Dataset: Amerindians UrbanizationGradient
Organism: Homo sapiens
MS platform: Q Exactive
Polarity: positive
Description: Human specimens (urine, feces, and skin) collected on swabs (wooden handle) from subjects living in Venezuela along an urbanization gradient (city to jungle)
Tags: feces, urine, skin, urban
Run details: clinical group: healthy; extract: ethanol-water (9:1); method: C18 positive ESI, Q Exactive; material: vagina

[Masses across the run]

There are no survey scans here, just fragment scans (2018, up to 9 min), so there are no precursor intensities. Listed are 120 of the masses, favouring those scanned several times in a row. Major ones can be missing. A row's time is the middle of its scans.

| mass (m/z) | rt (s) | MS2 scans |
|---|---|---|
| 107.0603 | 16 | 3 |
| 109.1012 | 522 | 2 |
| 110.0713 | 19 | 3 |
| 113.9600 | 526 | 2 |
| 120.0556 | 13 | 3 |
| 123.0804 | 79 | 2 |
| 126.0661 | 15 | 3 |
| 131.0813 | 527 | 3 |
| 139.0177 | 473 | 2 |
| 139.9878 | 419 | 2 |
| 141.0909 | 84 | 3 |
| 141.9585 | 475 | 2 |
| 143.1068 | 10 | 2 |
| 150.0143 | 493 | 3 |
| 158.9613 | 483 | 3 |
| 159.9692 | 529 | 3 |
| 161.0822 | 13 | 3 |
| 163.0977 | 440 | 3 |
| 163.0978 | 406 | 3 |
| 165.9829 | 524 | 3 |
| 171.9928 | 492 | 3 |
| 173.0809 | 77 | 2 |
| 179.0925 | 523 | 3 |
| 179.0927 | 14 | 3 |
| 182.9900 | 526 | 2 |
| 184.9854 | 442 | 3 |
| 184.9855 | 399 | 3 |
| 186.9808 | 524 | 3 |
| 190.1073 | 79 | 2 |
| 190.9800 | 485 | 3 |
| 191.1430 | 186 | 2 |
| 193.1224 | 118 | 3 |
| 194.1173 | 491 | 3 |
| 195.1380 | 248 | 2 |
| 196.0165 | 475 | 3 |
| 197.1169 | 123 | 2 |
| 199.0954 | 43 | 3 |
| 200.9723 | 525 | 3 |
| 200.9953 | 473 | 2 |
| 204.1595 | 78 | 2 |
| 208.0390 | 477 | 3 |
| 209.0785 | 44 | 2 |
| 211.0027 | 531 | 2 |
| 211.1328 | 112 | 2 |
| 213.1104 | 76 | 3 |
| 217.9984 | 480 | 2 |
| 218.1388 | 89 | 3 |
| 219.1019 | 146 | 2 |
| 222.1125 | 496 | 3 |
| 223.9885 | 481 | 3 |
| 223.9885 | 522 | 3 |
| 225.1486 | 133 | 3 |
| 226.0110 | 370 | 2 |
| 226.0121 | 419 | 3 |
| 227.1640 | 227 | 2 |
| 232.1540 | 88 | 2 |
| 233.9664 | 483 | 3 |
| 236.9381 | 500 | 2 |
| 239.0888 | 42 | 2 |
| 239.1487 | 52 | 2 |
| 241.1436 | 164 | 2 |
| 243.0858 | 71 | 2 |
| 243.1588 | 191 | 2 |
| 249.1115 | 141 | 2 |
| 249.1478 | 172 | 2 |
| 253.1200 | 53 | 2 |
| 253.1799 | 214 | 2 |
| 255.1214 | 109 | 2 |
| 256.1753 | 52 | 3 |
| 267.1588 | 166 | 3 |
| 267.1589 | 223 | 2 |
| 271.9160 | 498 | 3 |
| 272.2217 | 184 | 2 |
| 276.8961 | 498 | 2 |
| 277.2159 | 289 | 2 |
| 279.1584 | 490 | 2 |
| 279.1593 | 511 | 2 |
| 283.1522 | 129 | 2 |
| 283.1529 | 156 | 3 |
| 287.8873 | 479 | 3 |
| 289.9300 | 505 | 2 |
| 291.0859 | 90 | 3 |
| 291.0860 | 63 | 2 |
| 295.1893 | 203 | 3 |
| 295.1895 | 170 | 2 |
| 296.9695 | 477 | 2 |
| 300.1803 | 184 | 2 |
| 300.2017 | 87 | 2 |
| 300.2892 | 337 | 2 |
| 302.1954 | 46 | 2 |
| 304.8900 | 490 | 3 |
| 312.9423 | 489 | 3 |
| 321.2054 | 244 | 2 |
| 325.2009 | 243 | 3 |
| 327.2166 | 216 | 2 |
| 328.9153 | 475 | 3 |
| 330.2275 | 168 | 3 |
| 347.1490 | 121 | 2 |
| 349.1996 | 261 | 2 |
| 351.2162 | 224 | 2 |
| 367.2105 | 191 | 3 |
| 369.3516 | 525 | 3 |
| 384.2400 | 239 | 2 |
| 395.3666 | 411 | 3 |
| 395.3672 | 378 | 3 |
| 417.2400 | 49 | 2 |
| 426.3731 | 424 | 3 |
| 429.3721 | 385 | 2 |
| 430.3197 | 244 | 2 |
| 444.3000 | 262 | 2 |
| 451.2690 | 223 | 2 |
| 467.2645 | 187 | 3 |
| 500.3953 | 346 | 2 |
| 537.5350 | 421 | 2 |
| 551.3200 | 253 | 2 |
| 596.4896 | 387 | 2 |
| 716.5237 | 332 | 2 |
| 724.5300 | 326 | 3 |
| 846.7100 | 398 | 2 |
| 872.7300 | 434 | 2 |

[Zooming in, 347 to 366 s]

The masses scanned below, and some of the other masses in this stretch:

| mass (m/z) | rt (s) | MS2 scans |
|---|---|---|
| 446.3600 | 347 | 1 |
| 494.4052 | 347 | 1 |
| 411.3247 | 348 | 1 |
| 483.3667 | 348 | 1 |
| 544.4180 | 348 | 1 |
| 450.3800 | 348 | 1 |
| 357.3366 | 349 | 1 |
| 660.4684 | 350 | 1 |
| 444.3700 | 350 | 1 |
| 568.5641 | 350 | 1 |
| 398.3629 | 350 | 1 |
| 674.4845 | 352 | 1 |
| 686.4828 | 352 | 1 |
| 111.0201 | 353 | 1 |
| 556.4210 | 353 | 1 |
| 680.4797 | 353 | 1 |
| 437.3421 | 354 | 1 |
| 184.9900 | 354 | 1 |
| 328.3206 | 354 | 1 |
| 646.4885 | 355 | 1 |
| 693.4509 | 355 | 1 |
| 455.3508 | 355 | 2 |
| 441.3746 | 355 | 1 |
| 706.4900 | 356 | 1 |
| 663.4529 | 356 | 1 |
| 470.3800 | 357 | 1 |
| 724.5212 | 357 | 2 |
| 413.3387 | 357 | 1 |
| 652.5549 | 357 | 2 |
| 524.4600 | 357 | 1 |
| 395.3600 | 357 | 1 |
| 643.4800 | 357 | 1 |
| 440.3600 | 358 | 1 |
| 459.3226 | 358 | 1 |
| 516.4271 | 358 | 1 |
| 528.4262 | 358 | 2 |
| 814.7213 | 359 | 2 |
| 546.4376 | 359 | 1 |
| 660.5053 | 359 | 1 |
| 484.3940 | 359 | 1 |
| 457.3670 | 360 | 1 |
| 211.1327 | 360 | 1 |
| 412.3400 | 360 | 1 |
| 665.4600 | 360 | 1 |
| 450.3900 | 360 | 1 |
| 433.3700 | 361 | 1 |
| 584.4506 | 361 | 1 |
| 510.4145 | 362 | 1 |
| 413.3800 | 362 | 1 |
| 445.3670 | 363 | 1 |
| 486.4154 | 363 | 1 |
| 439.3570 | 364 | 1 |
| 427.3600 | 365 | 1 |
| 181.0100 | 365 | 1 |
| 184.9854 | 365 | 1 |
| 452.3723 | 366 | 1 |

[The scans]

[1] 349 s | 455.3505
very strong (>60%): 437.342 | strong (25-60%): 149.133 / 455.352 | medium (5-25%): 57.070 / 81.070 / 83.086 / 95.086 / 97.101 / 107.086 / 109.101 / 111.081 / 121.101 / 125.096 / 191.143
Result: Ion C30H47O3+, likely [M+H]+ of C30H46O3; structure open.
Assigned peaks:
57.070: C4H9+
81.070: C6H9+
83.086: C6H11+
95.086: C7H11+
97.101: C7H13+
107.086: C8H11+
109.101: C8H13+
111.081: C7H11O+
149.133: C11H17+
191.143: C13H19O+
437.342: C30H45O2+
455.352: C30H47O3+ (precursor)

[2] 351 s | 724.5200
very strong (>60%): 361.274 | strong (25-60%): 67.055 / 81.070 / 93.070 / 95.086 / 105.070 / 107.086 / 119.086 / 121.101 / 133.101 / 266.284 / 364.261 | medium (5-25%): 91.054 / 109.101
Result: A weak lead: PE O-34:2, C39H76NO7P, [M+Na]+. This scan alone may not settle the call.
Assigned peaks:
67.055: C5H7+
81.070: C6H9+
91.054: C7H7+
93.070: C7H9+
95.086: C7H11+
105.070: C8H9+
107.086: C8H11+
109.101: C8H13+
119.086: C9H11+
266.284: C18H36N+
361.274: C23H37O3+

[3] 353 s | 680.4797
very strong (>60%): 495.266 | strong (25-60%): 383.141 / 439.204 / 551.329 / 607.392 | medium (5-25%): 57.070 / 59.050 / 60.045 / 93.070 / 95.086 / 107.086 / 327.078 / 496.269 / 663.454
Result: [M+NH4]+ of C42H63O4P, probably Tris(2,4-di-tert-butylphenyl)phosphate, CC(C)(C)c1ccc(OP(=O)(Oc2ccc(C(C)(C)C)cc2C(C)(C)C)Oc2ccc(C(C)(C)C)cc2C(C)(C)C)c(C(C)(C)C)c1. Likely class: Organic phosphoric acids and derivatives.
Ranked candidates for C42H63O4P [M+NH4]+:
Tris(2,4-di-tert-butylphenyl)phosphate, CC(C)(C)c1ccc(OP(=O)(Oc2ccc(C(C)(C)C)cc2C(C)(C)C)Oc2ccc(C(C)(C)C)cc2C(C)(C)C)c(C(C)(C)C)c1 (0.82)
something else (0.18)
Assigned peaks:
57.070: C4H9+
59.050: C3H7O+
93.070: C7H9+
95.086: C7H11+
107.086: C8H11+
327.078: C18H16O4P+
383.141: C22H24O4P+
439.204: C26H32O4P+
495.266: C30H40O4P+
551.329: C34H48O4P+
607.392: C38H56O4P+
663.454: C42H64O4P+

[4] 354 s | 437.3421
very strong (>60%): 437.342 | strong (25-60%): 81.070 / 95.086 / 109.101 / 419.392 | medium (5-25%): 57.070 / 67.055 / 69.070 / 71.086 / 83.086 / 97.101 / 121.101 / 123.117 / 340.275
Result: Comes out with scan 1, and together they fit one molecule, C30H46O3, as [M+H]+ there and [M+H-H2O]+ here. So this ion is probably C30H45O2+.
Assigned peaks:
57.070: C4H9+
67.055: C5H7+
69.070: C5H9+
71.086: C5H11+
81.070: C6H9+
83.086: C6H11+
95.086: C7H11+
97.101: C7H13+
109.101: C8H13+
123.117: C9H15+
340.275: C24H36O+•
437.342: C30H45O2+ (precursor)

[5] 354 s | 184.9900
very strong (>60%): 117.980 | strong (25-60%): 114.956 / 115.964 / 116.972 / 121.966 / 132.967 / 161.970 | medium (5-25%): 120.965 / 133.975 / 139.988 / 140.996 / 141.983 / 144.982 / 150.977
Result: Likely inorganic or metal-containing ion.

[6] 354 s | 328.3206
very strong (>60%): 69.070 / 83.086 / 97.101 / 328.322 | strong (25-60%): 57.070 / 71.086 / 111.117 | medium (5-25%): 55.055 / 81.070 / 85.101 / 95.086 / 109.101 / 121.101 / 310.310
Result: Ion formula C20H42NO2+; adduct and structure open.
Assigned peaks:
55.055: C4H7+
57.070: C4H9+
69.070: C5H9+
71.086: C5H11+
81.070: C6H9+
83.086: C6H11+
85.101: C6H13+
95.086: C7H11+
97.101: C7H13+
109.101: C8H13+
111.117: C8H15+
310.310: C20H40NO+
328.322: C20H42NO2+ (precursor)

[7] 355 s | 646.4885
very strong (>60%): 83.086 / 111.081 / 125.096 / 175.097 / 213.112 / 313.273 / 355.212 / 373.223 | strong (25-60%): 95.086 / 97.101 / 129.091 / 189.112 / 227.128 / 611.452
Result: Ion formula probably C35H68NO9+.
Assigned peaks:
83.086: C6H11+
95.086: C7H11+
97.101: C7H13+
111.081: C7H11O+
129.091: C7H13O2+
175.097: C8H15O4+
189.112: C9H17O4+
213.112: C11H17O4+
227.128: C12H19O4+
313.273: C19H37O3+
355.212: C19H31O6+
373.223: C19H33O7+
611.452: C35H63O8+

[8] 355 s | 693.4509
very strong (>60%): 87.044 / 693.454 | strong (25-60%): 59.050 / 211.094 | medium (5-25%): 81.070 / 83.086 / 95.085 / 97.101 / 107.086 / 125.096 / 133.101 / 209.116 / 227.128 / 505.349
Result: Ion formula probably C37H66NaO10+.
Assigned peaks:
59.050: C3H7O+
81.070: C6H9+
83.086: C6H11+
87.044: C4H7O2+
95.085: C7H11+
97.101: C7H13+
107.086: C8H11+
209.116: C12H17O3+
211.094: C9H16NaO4+
227.128: C12H19O4+
505.349: C28H50NaO6+
693.454: C37H66NaO10+ (precursor)

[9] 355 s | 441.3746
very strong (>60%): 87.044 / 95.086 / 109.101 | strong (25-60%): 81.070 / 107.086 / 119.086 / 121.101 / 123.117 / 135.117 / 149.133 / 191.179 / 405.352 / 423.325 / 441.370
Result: Ion C30H49O2+, likely [M+H]+ of C30H48O2; structure open. Likely class: Prenol lipids. This scan alone may not settle the call.
Assigned peaks:
81.070: C6H9+
87.044: C4H7O2+
95.086: C7H11+
107.086: C8H11+
109.101: C8H13+
119.086: C9H11+
123.117: C9H15+
135.117: C10H15+
149.133: C11H17+
191.179: C14H23+
405.352: C30H45+
441.370: C30H49O2+ (precursor)

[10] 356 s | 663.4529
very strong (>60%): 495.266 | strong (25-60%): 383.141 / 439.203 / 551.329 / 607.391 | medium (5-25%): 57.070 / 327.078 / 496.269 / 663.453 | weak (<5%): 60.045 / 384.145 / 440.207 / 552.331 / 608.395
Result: Elutes with scan 3, and together they fit one molecule, C42H63O4P, as [M+NH4]+ there and [M+H]+ here. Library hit: Tris(2,4-di-tert-butylphenyl)phosphate; C42H63O4P; [M+H]+; CC(C)(C)c1ccc(OP(=O)(Oc2ccc(C(C)(C)C)cc2C(C)(C)C)Oc2ccc(C(C)(C)C)cc2C(C)(C)C)c(C(C)(C)C)c1.
Assigned peaks:
327.078: C18H16O4P+
383.141: C22H24O4P+
439.203: C26H32O4P+
495.266: C30H40O4P+
551.329: C34H48O4P+
607.391: C38H56O4P+
663.453: C42H64O4P+ (precursor)

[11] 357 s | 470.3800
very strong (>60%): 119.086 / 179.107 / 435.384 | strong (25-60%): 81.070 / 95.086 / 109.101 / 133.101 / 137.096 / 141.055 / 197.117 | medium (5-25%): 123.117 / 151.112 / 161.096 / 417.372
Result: Small ions: 123.117 C9H15+, 119.086 C9H11+, 109.101 C8H13+, 95.086 C7H11+, 81.070 C6H9+.

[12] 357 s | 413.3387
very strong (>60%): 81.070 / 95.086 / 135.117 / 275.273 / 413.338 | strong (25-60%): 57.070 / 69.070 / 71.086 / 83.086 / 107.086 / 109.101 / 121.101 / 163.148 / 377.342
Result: Tentative formulas, best first: C23H45N2O4+, score 0.29. Small ions: 163.148 C12H19+, 135.117 C10H15+, 109.101 C8H13+, 107.086 C8H11+, 95.086 C7H11+, 83.086 C6H11+, 81.070 C6H9+, 71.086 C5H11+, 69.070 C5H9+, 57.070 C4H9+.

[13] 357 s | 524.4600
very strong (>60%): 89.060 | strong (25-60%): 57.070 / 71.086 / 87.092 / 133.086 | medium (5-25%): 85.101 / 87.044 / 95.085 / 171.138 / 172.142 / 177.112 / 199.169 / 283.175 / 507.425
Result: Small ions: 95.085 C7H11+, 89.060 C4H9O2+, 87.092 C4H11N2+, 87.044 C4H7O2+, 85.101 C6H13+, 71.086 C5H11+, 57.070 C4H9+.

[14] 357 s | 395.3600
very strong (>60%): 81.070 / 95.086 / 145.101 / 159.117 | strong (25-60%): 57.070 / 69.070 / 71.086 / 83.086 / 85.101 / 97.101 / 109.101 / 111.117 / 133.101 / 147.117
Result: Small ions: 159.117 C12H15+, 147.117 C11H15+, 145.101 C11H13+, 111.117 C8H15+, 109.101 C8H13+, 97.101 C7H13+, 95.086 C7H11+, 85.101 C6H13+, 83.086 C6H11+, 81.070 C6H9+, 71.086 C5H11+, 69.070 C5H9+, 57.070 C4H9+.

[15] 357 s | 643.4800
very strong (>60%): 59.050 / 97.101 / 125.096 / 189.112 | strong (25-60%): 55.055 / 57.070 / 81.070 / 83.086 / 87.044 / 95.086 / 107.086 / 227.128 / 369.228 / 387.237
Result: Ion C36H67O9+, likely [M+H]+ of C36H66O9; structure open.
Assigned peaks:
55.055: C4H7+
57.070: C4H9+
59.050: C3H7O+
81.070: C6H9+
83.086: C6H11+
87.044: C4H7O2+
95.086: C7H11+
97.101: C7H13+
107.086: C8H11+
189.112: C9H17O4+
227.128: C12H19O4+
369.228: C20H33O6+
387.237: C20H35O7+

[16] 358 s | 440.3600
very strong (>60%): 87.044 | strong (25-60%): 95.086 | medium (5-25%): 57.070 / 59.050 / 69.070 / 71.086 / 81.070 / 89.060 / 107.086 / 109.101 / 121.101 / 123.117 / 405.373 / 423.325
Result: Small ions: 123.117 C9H15+, 109.101 C8H13+, 107.086 C8H11+, 95.086 C7H11+, 89.060 C4H9O2+, 87.044 C4H7O2+, 81.070 C6H9+, 71.086 C5H11+, 69.070 C5H9+, 59.050 C3H7O+, 57.070 C4H9+.

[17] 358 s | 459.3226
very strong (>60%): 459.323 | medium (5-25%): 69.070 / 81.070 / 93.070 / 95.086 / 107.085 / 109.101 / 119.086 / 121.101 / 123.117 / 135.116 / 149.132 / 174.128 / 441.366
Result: Ion formula C30H44NaO2+; adduct and structure open. Another ion of the same compound would help confirm this.
Assigned peaks:
69.070: C5H9+
81.070: C6H9+
93.070: C7H9+
95.086: C7H11+
107.085: C8H11+
109.101: C8H13+
119.086: C9H11+
123.117: C9H15+
135.116: C10H15+
149.132: C11H17+
459.323: C30H44NaO2+ (precursor)

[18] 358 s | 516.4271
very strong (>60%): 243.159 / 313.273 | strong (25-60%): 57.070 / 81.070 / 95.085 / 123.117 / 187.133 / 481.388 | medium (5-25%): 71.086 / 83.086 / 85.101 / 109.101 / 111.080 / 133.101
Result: Ion formula probably C29H58NO6+.
Assigned peaks:
57.070: C4H9+
71.086: C5H11+
81.070: C6H9+
83.086: C6H11+
85.101: C6H13+
95.085: C7H11+
109.101: C8H13+
111.080: C7H11O+
123.117: C9H15+
187.133: C10H19O3+
243.159: C13H23O4+
313.273: C19H37O3+
481.388: C29H53O5+

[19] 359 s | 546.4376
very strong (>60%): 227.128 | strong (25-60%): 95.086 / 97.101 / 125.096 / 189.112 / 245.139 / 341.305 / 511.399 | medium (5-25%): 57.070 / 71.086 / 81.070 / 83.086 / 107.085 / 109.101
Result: Ion C30H60NO7+, likely [M+NH4]+ of C30H56O7; structure open.
Assigned peaks:
57.070: C4H9+
71.086: C5H11+
81.070: C6H9+
83.086: C6H11+
95.086: C7H11+
97.101: C7H13+
107.085: C8H11+
109.101: C8H13+
189.112: C9H17O4+
227.128: C12H19O4+
245.139: C12H21O5+
341.305: C21H41O3+
511.399: C30H55O6+

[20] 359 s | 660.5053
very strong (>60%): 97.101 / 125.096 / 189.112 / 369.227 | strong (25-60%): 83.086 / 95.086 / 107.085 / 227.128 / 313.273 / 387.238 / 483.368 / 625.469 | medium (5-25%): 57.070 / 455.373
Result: Comes out with scan 15, and together they fit one molecule, C36H66O9, as [M+H]+ there and [M+NH4]+ here. So this ion is probably C36H70NO9+.
Assigned peaks:
57.070: C4H9+
83.086: C6H11+
95.086: C7H11+
97.101: C7H13+
107.085: C8H11+
189.112: C9H17O4+
227.128: C12H19O4+
313.273: C19H37O3+
387.238: C20H35O7+
455.373: C27H51O5+
483.368: C28H51O6+
625.469: C36H65O8+

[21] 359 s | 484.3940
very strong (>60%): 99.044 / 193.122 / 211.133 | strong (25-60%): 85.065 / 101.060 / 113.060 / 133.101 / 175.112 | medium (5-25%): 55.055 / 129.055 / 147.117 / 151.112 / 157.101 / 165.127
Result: Ion formula probably C26H55NNaO5+. Another ion of the same compound would help confirm this.
Assigned peaks:
55.055: C4H7+
85.065: C5H9O+
99.044: C5H7O2+
101.060: C5H9O2+
113.060: C6H9O2+
129.055: C6H9O3+
147.117: C11H15+
151.112: C10H15O+
157.101: C12H13+
165.127: C11H17O+
175.112: C12H15O+
193.122: C12H17O2+
211.133: C12H19O3+

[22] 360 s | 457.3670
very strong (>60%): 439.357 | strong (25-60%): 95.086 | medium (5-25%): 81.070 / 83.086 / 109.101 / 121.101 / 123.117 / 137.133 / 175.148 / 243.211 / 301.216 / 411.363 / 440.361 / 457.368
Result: Ion C30H49O3+, likely [M+H]+ of C30H48O3; structure open.
Assigned peaks:
81.070: C6H9+
83.086: C6H11+
95.086: C7H11+
109.101: C8H13+
123.117: C9H15+
137.133: C10H17+
175.148: C13H19+
243.211: C18H27+
301.216: C20H29O2+
411.363: C29H47O+
439.357: C30H47O2+
457.368: C30H49O3+ (precursor)

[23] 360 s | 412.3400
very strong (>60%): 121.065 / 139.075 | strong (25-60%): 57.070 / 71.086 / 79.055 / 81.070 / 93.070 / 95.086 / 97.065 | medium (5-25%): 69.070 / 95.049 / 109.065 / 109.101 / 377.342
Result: C24H46NO4+ fits the precursor's mass; [M+NH4]+ of C24H42O4. Structure not assigned.
Assigned peaks:
57.070: C4H9+
69.070: C5H9+
71.086: C5H11+
79.055: C6H7+
81.070: C6H9+
93.070: C7H9+
95.049: C6H7O+
95.086: C7H11+
97.065: C6H9O+
109.065: C7H9O+
109.101: C8H13+
121.065: C8H9O+
139.075: C8H11O2+

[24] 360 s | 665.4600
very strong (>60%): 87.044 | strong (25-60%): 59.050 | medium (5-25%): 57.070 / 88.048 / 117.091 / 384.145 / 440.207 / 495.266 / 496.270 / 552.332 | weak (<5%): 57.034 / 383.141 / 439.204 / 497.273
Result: Appears at about the same time as scan 15, and the two masses fit one molecule, C36H66O9, as [M+H]+ there and [M+Na]+ here. From this scan alone: Small ions: 87.044 C4H7O2+, 59.050 C3H7O+, 57.070 C4H9+.

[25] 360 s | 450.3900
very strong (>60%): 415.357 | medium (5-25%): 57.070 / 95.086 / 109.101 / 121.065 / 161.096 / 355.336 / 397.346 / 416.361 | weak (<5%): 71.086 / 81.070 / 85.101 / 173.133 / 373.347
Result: Small ions: 109.101 C8H13+, 95.086 C7H11+, 57.070 C4H9+.

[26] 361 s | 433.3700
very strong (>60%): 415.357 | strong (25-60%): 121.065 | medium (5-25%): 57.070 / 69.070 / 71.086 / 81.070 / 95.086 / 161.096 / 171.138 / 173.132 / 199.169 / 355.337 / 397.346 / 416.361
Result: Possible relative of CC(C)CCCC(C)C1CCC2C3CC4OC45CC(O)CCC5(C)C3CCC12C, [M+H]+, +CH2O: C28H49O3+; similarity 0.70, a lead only. Tentative formulas, best first: C28H49O3+, score 0.86. Under C28H49O3+: assigned ions: 415.357 C28H47O2+, 397.346 C28H45O+, 355.337 C26H43+, 199.169 C12H23O2+, 173.132 C13H17+, 171.138 C10H19O2+, 161.096 C11H13O+, 121.065 C8H9O+, 95.086 C7H11+, 81.070 C6H9+, 71.086 C5H11+, 69.070 C5H9+, 57.070 C4H9+.

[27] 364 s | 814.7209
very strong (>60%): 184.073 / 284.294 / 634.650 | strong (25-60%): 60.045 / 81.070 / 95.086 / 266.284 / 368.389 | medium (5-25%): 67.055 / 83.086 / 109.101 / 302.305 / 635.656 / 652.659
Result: Small ions: 109.101 C8H13+, 95.086 C7H11+, 83.086 C6H11+, 81.070 C6H9+, 67.055 C5H7+, 60.045 C2H6NO+.

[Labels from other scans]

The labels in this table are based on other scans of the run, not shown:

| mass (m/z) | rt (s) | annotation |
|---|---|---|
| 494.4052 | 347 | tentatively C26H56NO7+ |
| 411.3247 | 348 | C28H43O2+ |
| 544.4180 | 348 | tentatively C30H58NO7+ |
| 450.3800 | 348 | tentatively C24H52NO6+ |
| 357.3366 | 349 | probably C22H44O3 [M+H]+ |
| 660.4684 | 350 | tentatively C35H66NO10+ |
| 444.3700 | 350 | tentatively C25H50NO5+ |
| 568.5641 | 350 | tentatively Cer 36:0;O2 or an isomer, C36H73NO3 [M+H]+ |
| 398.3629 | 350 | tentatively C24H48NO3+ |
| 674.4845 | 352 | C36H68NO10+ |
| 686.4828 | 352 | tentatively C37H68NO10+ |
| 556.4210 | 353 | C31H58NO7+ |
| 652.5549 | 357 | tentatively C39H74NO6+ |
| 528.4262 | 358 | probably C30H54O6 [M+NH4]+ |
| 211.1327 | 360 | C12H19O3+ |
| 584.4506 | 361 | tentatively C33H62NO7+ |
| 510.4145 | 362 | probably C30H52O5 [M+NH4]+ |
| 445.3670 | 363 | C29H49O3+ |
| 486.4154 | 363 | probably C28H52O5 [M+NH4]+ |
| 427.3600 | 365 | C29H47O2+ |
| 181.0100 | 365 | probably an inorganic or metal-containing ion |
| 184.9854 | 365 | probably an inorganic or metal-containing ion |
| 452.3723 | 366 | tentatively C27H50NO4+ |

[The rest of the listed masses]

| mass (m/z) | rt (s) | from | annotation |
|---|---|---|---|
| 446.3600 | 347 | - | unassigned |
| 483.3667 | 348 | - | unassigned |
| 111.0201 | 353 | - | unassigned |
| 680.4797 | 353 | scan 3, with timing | probably [M+NH4]+ of the molecule that gives 663.4529 (putatively Tris(2,4-di-tert-butylphenyl)phosphate), usually a lab contaminant |
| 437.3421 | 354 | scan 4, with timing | probably [M+H-H2O]+ of the molecule that gives 455.3508 (C30H46O3) |
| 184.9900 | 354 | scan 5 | probably an inorganic or metal-containing ion |
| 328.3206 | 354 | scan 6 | C20H42NO2+ |
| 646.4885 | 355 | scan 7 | tentatively C35H68NO9+ |
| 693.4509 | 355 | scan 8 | tentatively C37H66NaO10+ |
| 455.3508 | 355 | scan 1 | probably C30H46O3 [M+H]+ |
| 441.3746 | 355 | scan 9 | probably C30H48O2 [M+H]+ |
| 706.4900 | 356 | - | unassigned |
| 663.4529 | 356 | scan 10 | putatively Tris(2,4-di-tert-butylphenyl)phosphate, C42H63O4P [M+H]+, usually a lab contaminant |
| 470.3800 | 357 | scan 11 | unassigned |
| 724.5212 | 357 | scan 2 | tentatively PE O-34:2, C39H76NO7P [M+Na]+ |
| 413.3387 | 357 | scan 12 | unassigned |
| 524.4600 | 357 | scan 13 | unassigned |
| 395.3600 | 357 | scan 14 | unassigned |
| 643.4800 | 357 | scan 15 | probably C36H66O9 [M+H]+ |
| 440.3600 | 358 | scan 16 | unassigned |
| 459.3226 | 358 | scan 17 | probably C30H44NaO2+ |
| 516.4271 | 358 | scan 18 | tentatively C29H58NO6+ |
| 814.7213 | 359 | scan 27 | unassigned |
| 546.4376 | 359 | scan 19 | probably C30H56O7 [M+NH4]+ |
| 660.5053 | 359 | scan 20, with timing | probably [M+NH4]+ of the molecule that gives 643.4800 (C36H66O9) |
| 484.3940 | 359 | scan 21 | tentatively C26H55NNaO5+ |
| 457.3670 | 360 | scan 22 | probably C30H48O3 [M+H]+ |
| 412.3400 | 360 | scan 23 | probably C24H42O4 [M+NH4]+ |
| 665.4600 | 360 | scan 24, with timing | probably [M+Na]+ of the molecule that gives 643.4800 (C36H66O9) |
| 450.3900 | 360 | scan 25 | unassigned |
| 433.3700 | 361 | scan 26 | unassigned |
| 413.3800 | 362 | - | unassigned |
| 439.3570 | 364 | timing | probably [M+H-H2O]+ of the molecule that gives 457.3670 (C30H48O3) |

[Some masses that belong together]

- At 355 s, 2 masses probably come from one molecule, C30H46O3: 455.3508 [M+H]+ and 437.3421 [M+H-H2O]+.
- At 356 s, 2 masses probably come from one molecule, putatively Tris(2,4-di-tert-butylphenyl)phosphate (C42H63O4P), usually a lab contaminant: 663.4529 [M+H]+ and 680.4797 [M+NH4]+.
- At 357 s, 3 masses probably come from one molecule, C36H66O9: 643.4800 [M+H]+, 665.4600 [M+Na]+ and 660.5053 [M+NH4]+.
- At 360 s, 2 masses probably come from one molecule, C30H48O3: 457.3670 [M+H]+ and 439.3570 [M+H-H2O]+.